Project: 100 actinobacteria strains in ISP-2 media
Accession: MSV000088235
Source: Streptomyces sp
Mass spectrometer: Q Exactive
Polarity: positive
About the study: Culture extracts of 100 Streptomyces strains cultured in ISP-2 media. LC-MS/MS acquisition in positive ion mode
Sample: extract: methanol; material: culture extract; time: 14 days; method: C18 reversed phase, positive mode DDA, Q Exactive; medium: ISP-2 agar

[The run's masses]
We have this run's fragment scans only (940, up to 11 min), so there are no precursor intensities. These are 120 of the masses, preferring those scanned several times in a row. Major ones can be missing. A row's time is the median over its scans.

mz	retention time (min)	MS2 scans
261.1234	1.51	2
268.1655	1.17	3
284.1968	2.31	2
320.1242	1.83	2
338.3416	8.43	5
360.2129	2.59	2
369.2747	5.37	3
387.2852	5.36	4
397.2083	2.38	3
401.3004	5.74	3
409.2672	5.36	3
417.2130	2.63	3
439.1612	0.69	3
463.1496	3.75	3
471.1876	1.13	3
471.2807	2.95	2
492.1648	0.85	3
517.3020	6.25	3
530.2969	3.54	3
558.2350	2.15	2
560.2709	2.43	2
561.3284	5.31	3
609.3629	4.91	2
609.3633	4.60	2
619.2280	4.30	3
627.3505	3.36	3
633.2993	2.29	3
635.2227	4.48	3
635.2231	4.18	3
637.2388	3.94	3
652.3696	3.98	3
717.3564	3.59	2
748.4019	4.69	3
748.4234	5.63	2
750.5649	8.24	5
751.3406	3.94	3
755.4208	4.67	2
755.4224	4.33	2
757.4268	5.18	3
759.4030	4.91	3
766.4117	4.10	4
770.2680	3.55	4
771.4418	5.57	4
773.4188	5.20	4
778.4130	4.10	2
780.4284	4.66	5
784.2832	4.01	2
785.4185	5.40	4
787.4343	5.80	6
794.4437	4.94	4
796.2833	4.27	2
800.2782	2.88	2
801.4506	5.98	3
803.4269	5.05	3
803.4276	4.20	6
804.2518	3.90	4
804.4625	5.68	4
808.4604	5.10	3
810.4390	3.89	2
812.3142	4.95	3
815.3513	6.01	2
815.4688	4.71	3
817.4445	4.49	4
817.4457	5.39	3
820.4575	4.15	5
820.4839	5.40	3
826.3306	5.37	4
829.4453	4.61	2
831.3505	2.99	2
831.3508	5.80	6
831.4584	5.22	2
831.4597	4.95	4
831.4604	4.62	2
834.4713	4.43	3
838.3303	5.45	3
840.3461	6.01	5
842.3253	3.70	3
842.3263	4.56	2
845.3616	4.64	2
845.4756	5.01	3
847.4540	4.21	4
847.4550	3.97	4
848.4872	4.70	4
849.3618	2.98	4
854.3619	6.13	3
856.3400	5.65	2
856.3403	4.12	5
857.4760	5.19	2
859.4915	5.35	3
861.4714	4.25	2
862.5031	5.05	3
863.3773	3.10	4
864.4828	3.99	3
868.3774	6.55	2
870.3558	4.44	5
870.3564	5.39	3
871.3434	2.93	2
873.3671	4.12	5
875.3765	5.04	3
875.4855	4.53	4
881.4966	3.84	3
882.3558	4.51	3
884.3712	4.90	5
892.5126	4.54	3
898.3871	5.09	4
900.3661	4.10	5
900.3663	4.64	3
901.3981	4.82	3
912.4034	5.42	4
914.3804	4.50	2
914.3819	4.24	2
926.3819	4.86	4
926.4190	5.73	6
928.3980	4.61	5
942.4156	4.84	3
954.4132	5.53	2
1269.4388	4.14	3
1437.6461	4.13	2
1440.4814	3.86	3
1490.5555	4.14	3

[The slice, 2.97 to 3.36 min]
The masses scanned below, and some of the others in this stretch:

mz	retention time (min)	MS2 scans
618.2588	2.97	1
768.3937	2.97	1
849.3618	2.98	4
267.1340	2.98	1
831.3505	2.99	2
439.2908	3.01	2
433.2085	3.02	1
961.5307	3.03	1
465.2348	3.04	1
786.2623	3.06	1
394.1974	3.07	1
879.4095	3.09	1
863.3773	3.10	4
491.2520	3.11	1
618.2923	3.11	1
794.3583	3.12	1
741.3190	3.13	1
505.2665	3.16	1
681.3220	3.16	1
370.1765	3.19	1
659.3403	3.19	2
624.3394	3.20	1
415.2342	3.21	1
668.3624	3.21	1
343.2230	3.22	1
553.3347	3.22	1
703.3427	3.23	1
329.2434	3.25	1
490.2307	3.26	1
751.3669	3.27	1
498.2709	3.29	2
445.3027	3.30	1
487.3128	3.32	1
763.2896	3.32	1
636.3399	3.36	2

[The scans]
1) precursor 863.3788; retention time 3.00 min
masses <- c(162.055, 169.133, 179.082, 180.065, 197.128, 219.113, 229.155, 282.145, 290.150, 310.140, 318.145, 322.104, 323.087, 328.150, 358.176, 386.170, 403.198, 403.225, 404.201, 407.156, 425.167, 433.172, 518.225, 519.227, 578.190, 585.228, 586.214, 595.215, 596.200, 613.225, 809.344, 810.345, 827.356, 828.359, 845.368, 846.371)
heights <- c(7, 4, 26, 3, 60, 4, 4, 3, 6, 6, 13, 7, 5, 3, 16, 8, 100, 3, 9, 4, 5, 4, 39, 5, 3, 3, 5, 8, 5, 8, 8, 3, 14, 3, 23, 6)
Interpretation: Losses from the precursor: H2O to 845.368, 2 H2O to 827.356.

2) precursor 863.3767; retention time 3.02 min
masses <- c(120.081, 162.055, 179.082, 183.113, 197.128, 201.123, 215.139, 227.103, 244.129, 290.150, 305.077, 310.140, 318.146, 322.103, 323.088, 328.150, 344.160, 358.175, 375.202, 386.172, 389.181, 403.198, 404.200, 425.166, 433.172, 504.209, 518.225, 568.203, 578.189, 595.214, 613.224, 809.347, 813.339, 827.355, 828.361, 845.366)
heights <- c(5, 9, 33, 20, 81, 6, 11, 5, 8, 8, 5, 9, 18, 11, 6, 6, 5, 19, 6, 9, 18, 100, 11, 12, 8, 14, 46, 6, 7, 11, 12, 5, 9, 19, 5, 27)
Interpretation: Losses from the precursor: H2O to 845.366, 2 H2O to 827.355. By mass alone: 120.081 C8H10N+.

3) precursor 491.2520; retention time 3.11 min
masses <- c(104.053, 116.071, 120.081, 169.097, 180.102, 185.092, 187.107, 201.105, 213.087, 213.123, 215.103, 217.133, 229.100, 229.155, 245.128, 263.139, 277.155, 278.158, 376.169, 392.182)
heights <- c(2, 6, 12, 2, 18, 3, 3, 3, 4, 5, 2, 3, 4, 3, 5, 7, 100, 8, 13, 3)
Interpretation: Best ion formula, uncertain: C24H35N4O7+. A better scan would help confirm this. Estimated probability 0.72.
Peaks:
116.071 = C5H10NO2+
120.081 = C8H10N+
180.102 = C10H14NO2+
213.087 = C9H13N2O4+
213.123 = C10H17N2O3+
245.128 = C14H17N2O2+
263.139 = C14H19N2O3+
277.155 = C15H21N2O3+
Ranked candidates for C24H34N4O7 [M+H]+:
CCC(C)C(NC(=O)C(N)CC(=O)O)C(=O)N1CCCC1C(=O)NC(Cc1ccccc1)C(=O)O: 0.14
CC(C)C(NC(=O)C(N)CCC(=O)O)C(=O)N1CCCC1C(=O)NC(Cc1ccccc1)C(=O)O (in silico): 0.03
CC(C)CC(NC(=O)C(N)CC(=O)O)C(=O)N1CCCC1C(=O)NC(Cc1ccccc1)C(=O)O (in silico): 0.03
none of these: 0.80

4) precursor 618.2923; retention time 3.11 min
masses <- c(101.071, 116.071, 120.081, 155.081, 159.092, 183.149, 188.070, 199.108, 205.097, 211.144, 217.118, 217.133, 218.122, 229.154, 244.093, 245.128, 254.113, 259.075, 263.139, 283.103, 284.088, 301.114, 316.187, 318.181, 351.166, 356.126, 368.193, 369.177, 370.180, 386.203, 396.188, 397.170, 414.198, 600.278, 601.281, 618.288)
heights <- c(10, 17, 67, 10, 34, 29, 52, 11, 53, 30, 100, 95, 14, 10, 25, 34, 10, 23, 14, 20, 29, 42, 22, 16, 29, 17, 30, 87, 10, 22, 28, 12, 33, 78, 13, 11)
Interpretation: By mass alone: 159.092 C10H11N2+, 120.081 C8H10N+, 116.071 C5H10NO2+, 101.071 C4H9N2O+. Often a marker: 159.092 (tryptophan immonium), 120.081 (phenylalanine immonium); isomers are possible.

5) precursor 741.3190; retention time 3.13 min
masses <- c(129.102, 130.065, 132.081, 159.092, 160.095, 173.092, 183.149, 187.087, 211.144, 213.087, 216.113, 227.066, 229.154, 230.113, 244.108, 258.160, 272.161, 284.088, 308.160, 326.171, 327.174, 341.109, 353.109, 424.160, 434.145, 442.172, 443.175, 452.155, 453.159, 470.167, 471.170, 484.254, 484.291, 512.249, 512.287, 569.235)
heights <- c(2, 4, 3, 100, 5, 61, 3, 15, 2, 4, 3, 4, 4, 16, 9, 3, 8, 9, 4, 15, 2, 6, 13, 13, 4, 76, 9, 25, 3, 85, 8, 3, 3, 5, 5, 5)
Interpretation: By mass alone: 173.092 C7H13N2O3+, 159.092 C10H11N2+. Often a marker: 159.092 (tryptophan immonium); isomers are possible.

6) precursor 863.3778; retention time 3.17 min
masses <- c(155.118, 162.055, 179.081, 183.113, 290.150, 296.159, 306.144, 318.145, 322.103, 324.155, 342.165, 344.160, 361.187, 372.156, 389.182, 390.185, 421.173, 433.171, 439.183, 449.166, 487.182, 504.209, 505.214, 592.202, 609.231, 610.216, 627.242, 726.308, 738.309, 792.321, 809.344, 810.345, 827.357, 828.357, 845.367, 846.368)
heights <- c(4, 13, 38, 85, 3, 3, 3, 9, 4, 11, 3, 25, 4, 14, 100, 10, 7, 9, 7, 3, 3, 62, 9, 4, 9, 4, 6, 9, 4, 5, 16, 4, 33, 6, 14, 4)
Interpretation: Losses from the precursor: H2O to 845.367, 2 H2O to 827.357, 3 H2O to 809.344.

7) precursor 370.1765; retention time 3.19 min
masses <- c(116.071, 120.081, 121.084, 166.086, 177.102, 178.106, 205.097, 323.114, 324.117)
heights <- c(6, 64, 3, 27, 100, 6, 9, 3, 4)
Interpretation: Tentatively Gly-Phe-Phe, NCC(=O)NC(Cc1ccccc1)C(=O)NC(Cc1ccccc1)C(=O)O or a related isomer (C20H23N3O4, [M+H]+). Estimated probability 0.63. Class: Carboxylic acids and derivatives.
Peaks:
116.071 = C5H10NO2+
120.081 = C8H10N+
166.086 = C9H12NO2+
177.102 = C10H13N2O+
205.097 = C11H13N2O2+

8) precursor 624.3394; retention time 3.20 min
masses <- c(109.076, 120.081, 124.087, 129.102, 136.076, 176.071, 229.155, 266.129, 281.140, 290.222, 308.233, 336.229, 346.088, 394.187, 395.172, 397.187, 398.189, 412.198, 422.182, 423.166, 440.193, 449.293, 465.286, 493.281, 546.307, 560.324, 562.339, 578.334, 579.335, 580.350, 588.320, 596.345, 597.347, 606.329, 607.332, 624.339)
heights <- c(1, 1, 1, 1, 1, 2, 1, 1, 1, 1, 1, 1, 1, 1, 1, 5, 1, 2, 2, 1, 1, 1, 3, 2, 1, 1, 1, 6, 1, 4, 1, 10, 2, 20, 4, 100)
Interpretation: Best ion formula, uncertain: C33H46N5O7+. Estimated probability 0.55.
Peaks:
129.102 = C6H13N2O+
136.076 = C8H10NO+
176.071 = C10H10NO2+
229.155 = C11H21N2O3+
266.129 = C16H16N3O+
308.233 = C17H30N3O2+
336.229 = C18H30N3O3+
395.172 = C21H23N4O4+
397.187 = C21H25N4O4+
412.198 = C21H26N5O4+
422.182 = C22H24N5O4+
423.166 = C22H23N4O5+
440.193 = C22H26N5O5+
493.281 = C28H37N4O4+
578.334 = C32H44N5O5+ loss of CH2O2
580.350 = C32H46N5O5+ loss of CO2
588.320 = C33H42N5O5+ loss of 2 H2O
596.345 = C32H46N5O6+ loss of CO
606.329 = C33H44N5O6+ loss of H2O
624.339 = C33H46N5O7+ (precursor)

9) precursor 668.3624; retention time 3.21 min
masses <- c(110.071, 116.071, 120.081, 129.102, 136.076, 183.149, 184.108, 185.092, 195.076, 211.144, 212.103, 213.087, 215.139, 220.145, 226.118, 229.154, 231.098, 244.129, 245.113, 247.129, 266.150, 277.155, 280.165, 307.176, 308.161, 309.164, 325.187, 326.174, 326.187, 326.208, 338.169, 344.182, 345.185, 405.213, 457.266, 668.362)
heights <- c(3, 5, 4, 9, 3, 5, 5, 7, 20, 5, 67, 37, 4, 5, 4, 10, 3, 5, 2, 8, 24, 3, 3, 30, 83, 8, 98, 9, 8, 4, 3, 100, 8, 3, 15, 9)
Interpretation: Ion C30H50N7O10+, likely [M+H]+ of C30H49N7O10; structure open. A better scan would help confirm this. Estimated probability 0.79.
Peaks:
116.071 = C5H10NO2+
129.102 = C6H13N2O+
183.149 = C10H19N2O+
184.108 = C8H14N3O2+
185.092 = C8H13N2O3+
195.076 = C9H11N2O3+
211.144 = C11H19N2O2+
212.103 = C9H14N3O3+
213.087 = C9H13N2O4+
220.145 = C12H18N3O+
229.154 = C11H21N2O3+
266.150 = C13H20N3O3+
326.187 = C19H24N3O2+
457.266 = C21H37N4O7+
668.362 = C30H50N7O10+ (precursor)

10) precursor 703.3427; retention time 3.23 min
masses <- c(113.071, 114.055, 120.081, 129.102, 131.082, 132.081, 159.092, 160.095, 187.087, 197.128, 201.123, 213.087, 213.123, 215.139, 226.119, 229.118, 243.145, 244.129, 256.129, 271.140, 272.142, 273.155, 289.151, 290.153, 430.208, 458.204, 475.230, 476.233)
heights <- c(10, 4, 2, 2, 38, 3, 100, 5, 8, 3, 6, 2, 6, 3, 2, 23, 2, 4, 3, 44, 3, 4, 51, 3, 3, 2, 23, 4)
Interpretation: Best ion formula, uncertain: C33H43N12O6+. Estimated probability 0.54.
Peaks:
113.071 = C5H9N2O+
114.055 = C5H8NO2+
131.082 = C5H11N2O2+
159.092 = C10H11N2+
187.087 = C11H11N2O+
201.123 = C9H17N2O3+
213.123 = C10H17N2O3+
273.155 = C11H21N4O4+

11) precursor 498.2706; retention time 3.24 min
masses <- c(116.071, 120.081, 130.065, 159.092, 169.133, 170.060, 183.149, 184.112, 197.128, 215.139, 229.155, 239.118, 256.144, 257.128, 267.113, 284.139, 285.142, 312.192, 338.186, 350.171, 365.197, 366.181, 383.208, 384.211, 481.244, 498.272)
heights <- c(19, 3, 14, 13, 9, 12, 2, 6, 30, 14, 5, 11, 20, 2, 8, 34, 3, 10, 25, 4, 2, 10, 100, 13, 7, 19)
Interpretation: Ion C26H36N5O5+, likely [M+H]+ of C26H35N5O5; structure open. Estimated probability 1.00. Class: Polypeptides.
Peaks:
116.071 = C5H10NO2+
130.065 = C9H8N+
159.092 = C10H11N2+
169.133 = C9H17N2O+
170.060 = C11H8NO+
184.112 = C13H14N+
197.128 = C10H17N2O2+
215.139 = C10H19N2O3+
229.155 = C11H21N2O3+
239.118 = C15H15N2O+
256.144 = C15H18N3O+
267.113 = C16H15N2O2+
284.139 = C16H18N3O2+
312.192 = C15H26N3O4+
338.186 = C20H24N3O2+
366.181 = C21H24N3O3+
383.208 = C21H27N4O3+
481.244 = C26H33N4O5+ loss of NH3
498.272 = C26H36N5O5+ (precursor)
Ranked candidates for C26H35N5O5 [M+H]+:
CC(C)C(NC(=O)C1CCCN1C(=O)C(N)Cc1c[nH]c2ccccc12)C(=O)N1CCCC1C(=O)O (in silico): 0.10
none of these: 0.90

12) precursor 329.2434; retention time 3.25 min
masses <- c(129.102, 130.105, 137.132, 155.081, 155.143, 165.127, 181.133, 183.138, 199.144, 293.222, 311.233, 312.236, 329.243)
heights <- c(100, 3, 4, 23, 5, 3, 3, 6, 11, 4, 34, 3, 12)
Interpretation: Ion C17H33N2O4+, likely [M+H]+ of C17H32N2O4; structure open. Estimated probability 0.93.
Peaks:
129.102 = C6H13N2O+
137.132 = C10H17+
155.081 = C7H11N2O2+
155.143 = C10H19O+
183.138 = C11H19O2+
199.144 = C10H19N2O2+
293.222 = C17H29N2O2+ loss of 2 H2O
311.233 = C17H31N2O3+ loss of H2O
329.243 = C17H33N2O4+ (precursor)

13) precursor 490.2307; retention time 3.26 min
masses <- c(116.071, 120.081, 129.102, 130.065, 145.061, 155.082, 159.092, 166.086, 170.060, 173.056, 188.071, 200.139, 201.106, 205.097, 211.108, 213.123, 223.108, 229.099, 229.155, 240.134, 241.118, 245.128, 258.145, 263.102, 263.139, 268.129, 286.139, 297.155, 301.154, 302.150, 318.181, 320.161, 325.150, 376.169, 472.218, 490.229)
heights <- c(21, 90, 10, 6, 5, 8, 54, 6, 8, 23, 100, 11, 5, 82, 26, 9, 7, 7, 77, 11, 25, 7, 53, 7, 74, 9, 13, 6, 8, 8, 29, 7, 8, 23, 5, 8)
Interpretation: Best ion formula, uncertain: C23H32N5O7+. Estimated probability 0.59.
Peaks:
116.071 = C5H10NO2+
120.081 = C8H10N+
129.102 = C6H13N2O+
130.065 = C9H8N+
145.061 = C5H9N2O3+
155.082 = C7H11N2O2+
159.092 = C10H11N2+
166.086 = C9H12NO2+
170.060 = C11H8NO+
173.056 = C6H9N2O4+
188.071 = C11H10NO2+
200.139 = C9H18N3O2+
205.097 = C11H13N2O2+
211.108 = C10H15N2O3+
213.123 = C10H17N2O3+
223.108 = C11H15N2O3+
229.155 = C11H21N2O3+
240.134 = C11H18N3O3+
241.118 = C11H17N2O4+
245.128 = C14H17N2O2+
258.145 = C11H20N3O4+
263.102 = C13H15N2O4+
263.139 = C14H19N2O3+
268.129 = C12H18N3O4+
286.139 = C12H20N3O5+
297.155 = C13H21N4O4+
301.154 = C17H21N2O3+
302.150 = C16H20N3O3+
318.181 = C17H24N3O3+
320.161 = C16H22N3O4+
325.150 = C14H21N4O5+
472.218 = C23H30N5O6+ loss of H2O
490.229 = C23H32N5O7+ (precursor)

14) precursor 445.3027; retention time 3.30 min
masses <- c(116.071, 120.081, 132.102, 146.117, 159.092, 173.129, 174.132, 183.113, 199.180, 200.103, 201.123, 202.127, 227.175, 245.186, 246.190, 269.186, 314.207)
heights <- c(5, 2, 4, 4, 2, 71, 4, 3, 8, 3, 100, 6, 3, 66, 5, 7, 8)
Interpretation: Ion C21H41N4O6+, likely [M+H]+ of C21H40N4O6; structure open. Estimated probability 0.96.
Peaks:
116.071 = C5H10NO2+
173.129 = C8H17N2O2+
199.180 = C11H23N2O+
201.123 = C9H17N2O3+
245.186 = C12H25N2O3+
269.186 = C14H25N2O3+
314.207 = C15H28N3O4+

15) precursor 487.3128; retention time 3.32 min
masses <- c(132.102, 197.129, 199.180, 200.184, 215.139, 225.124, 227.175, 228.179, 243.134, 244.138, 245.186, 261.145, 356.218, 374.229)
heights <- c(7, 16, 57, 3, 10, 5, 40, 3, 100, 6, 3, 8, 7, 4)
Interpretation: Ion C23H43N4O7+, likely [M+H]+ of C23H42N4O7; structure open. Estimated probability 0.95.
Peaks:
132.102 = C6H14NO2+
197.129 = C10H17N2O2+
199.180 = C11H23N2O+
215.139 = C10H19N2O3+
225.124 = C11H17N2O3+
227.175 = C12H23N2O2+
243.134 = C11H19N2O4+
261.145 = C11H21N2O5+
356.218 = C17H30N3O5+

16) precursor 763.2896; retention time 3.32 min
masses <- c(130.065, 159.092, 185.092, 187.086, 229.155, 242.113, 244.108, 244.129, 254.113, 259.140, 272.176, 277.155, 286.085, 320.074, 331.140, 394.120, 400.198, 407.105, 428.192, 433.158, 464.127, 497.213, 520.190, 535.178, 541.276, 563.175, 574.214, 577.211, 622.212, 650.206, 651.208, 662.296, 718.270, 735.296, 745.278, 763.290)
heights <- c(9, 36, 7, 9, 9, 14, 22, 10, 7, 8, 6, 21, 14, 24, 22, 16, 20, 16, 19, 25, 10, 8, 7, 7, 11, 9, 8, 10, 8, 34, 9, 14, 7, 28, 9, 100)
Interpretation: Losses from the precursor: H2O to 745.278, CO to 735.296, CH3NO to 718.270. By mass alone: 159.092 C10H11N2+, 130.065 C9H8N+. Often a marker: 159.092 (tryptophan immonium), 130.065 (indole methylene); isomers are possible.

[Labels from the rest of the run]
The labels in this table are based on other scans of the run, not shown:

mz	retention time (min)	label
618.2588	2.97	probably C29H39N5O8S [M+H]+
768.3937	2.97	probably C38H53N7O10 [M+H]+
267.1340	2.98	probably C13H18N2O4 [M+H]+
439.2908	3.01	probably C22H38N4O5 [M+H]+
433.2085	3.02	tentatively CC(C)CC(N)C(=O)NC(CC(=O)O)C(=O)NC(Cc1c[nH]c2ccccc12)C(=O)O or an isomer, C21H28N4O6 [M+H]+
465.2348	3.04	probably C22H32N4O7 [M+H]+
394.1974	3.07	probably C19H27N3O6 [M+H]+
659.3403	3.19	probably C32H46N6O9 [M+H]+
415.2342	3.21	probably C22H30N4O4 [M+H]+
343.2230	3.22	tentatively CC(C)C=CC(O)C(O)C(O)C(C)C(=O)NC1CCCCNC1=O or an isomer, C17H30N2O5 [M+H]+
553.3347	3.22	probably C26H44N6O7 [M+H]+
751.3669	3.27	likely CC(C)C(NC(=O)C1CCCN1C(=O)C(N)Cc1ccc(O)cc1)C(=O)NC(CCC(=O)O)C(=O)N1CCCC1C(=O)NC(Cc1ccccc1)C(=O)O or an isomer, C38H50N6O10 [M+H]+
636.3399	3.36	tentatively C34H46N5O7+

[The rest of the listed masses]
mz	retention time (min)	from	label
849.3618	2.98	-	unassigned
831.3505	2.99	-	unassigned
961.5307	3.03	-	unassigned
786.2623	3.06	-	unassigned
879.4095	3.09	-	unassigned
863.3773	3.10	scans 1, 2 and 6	unassigned
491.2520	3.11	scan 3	tentatively C24H35N4O7+
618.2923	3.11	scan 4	unassigned
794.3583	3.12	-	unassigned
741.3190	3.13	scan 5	unassigned
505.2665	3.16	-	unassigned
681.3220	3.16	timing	probably [M+Na]+ of the molecule that gives 659.3403 (C32H46N6O9)
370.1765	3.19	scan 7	tentatively Gly-Phe-Phe or an isomer, C20H23N3O4 [M+H]+
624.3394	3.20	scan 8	tentatively C33H46N5O7+
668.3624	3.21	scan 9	probably C30H49N7O10 [M+H]+
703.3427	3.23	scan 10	tentatively C33H43N12O6+
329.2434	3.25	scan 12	probably C17H32N2O4 [M+H]+
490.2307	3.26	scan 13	tentatively C23H32N5O7+
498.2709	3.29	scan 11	probably C26H35N5O5 [M+H]+
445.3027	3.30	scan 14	probably C21H40N4O6 [M+H]+
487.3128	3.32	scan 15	probably C23H42N4O7 [M+H]+
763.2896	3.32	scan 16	unassigned

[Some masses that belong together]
- At 3.19 min, 2 masses probably come from one molecule, C32H46N6O9: 659.3403 [M+H]+ and 681.3220 [M+Na]+.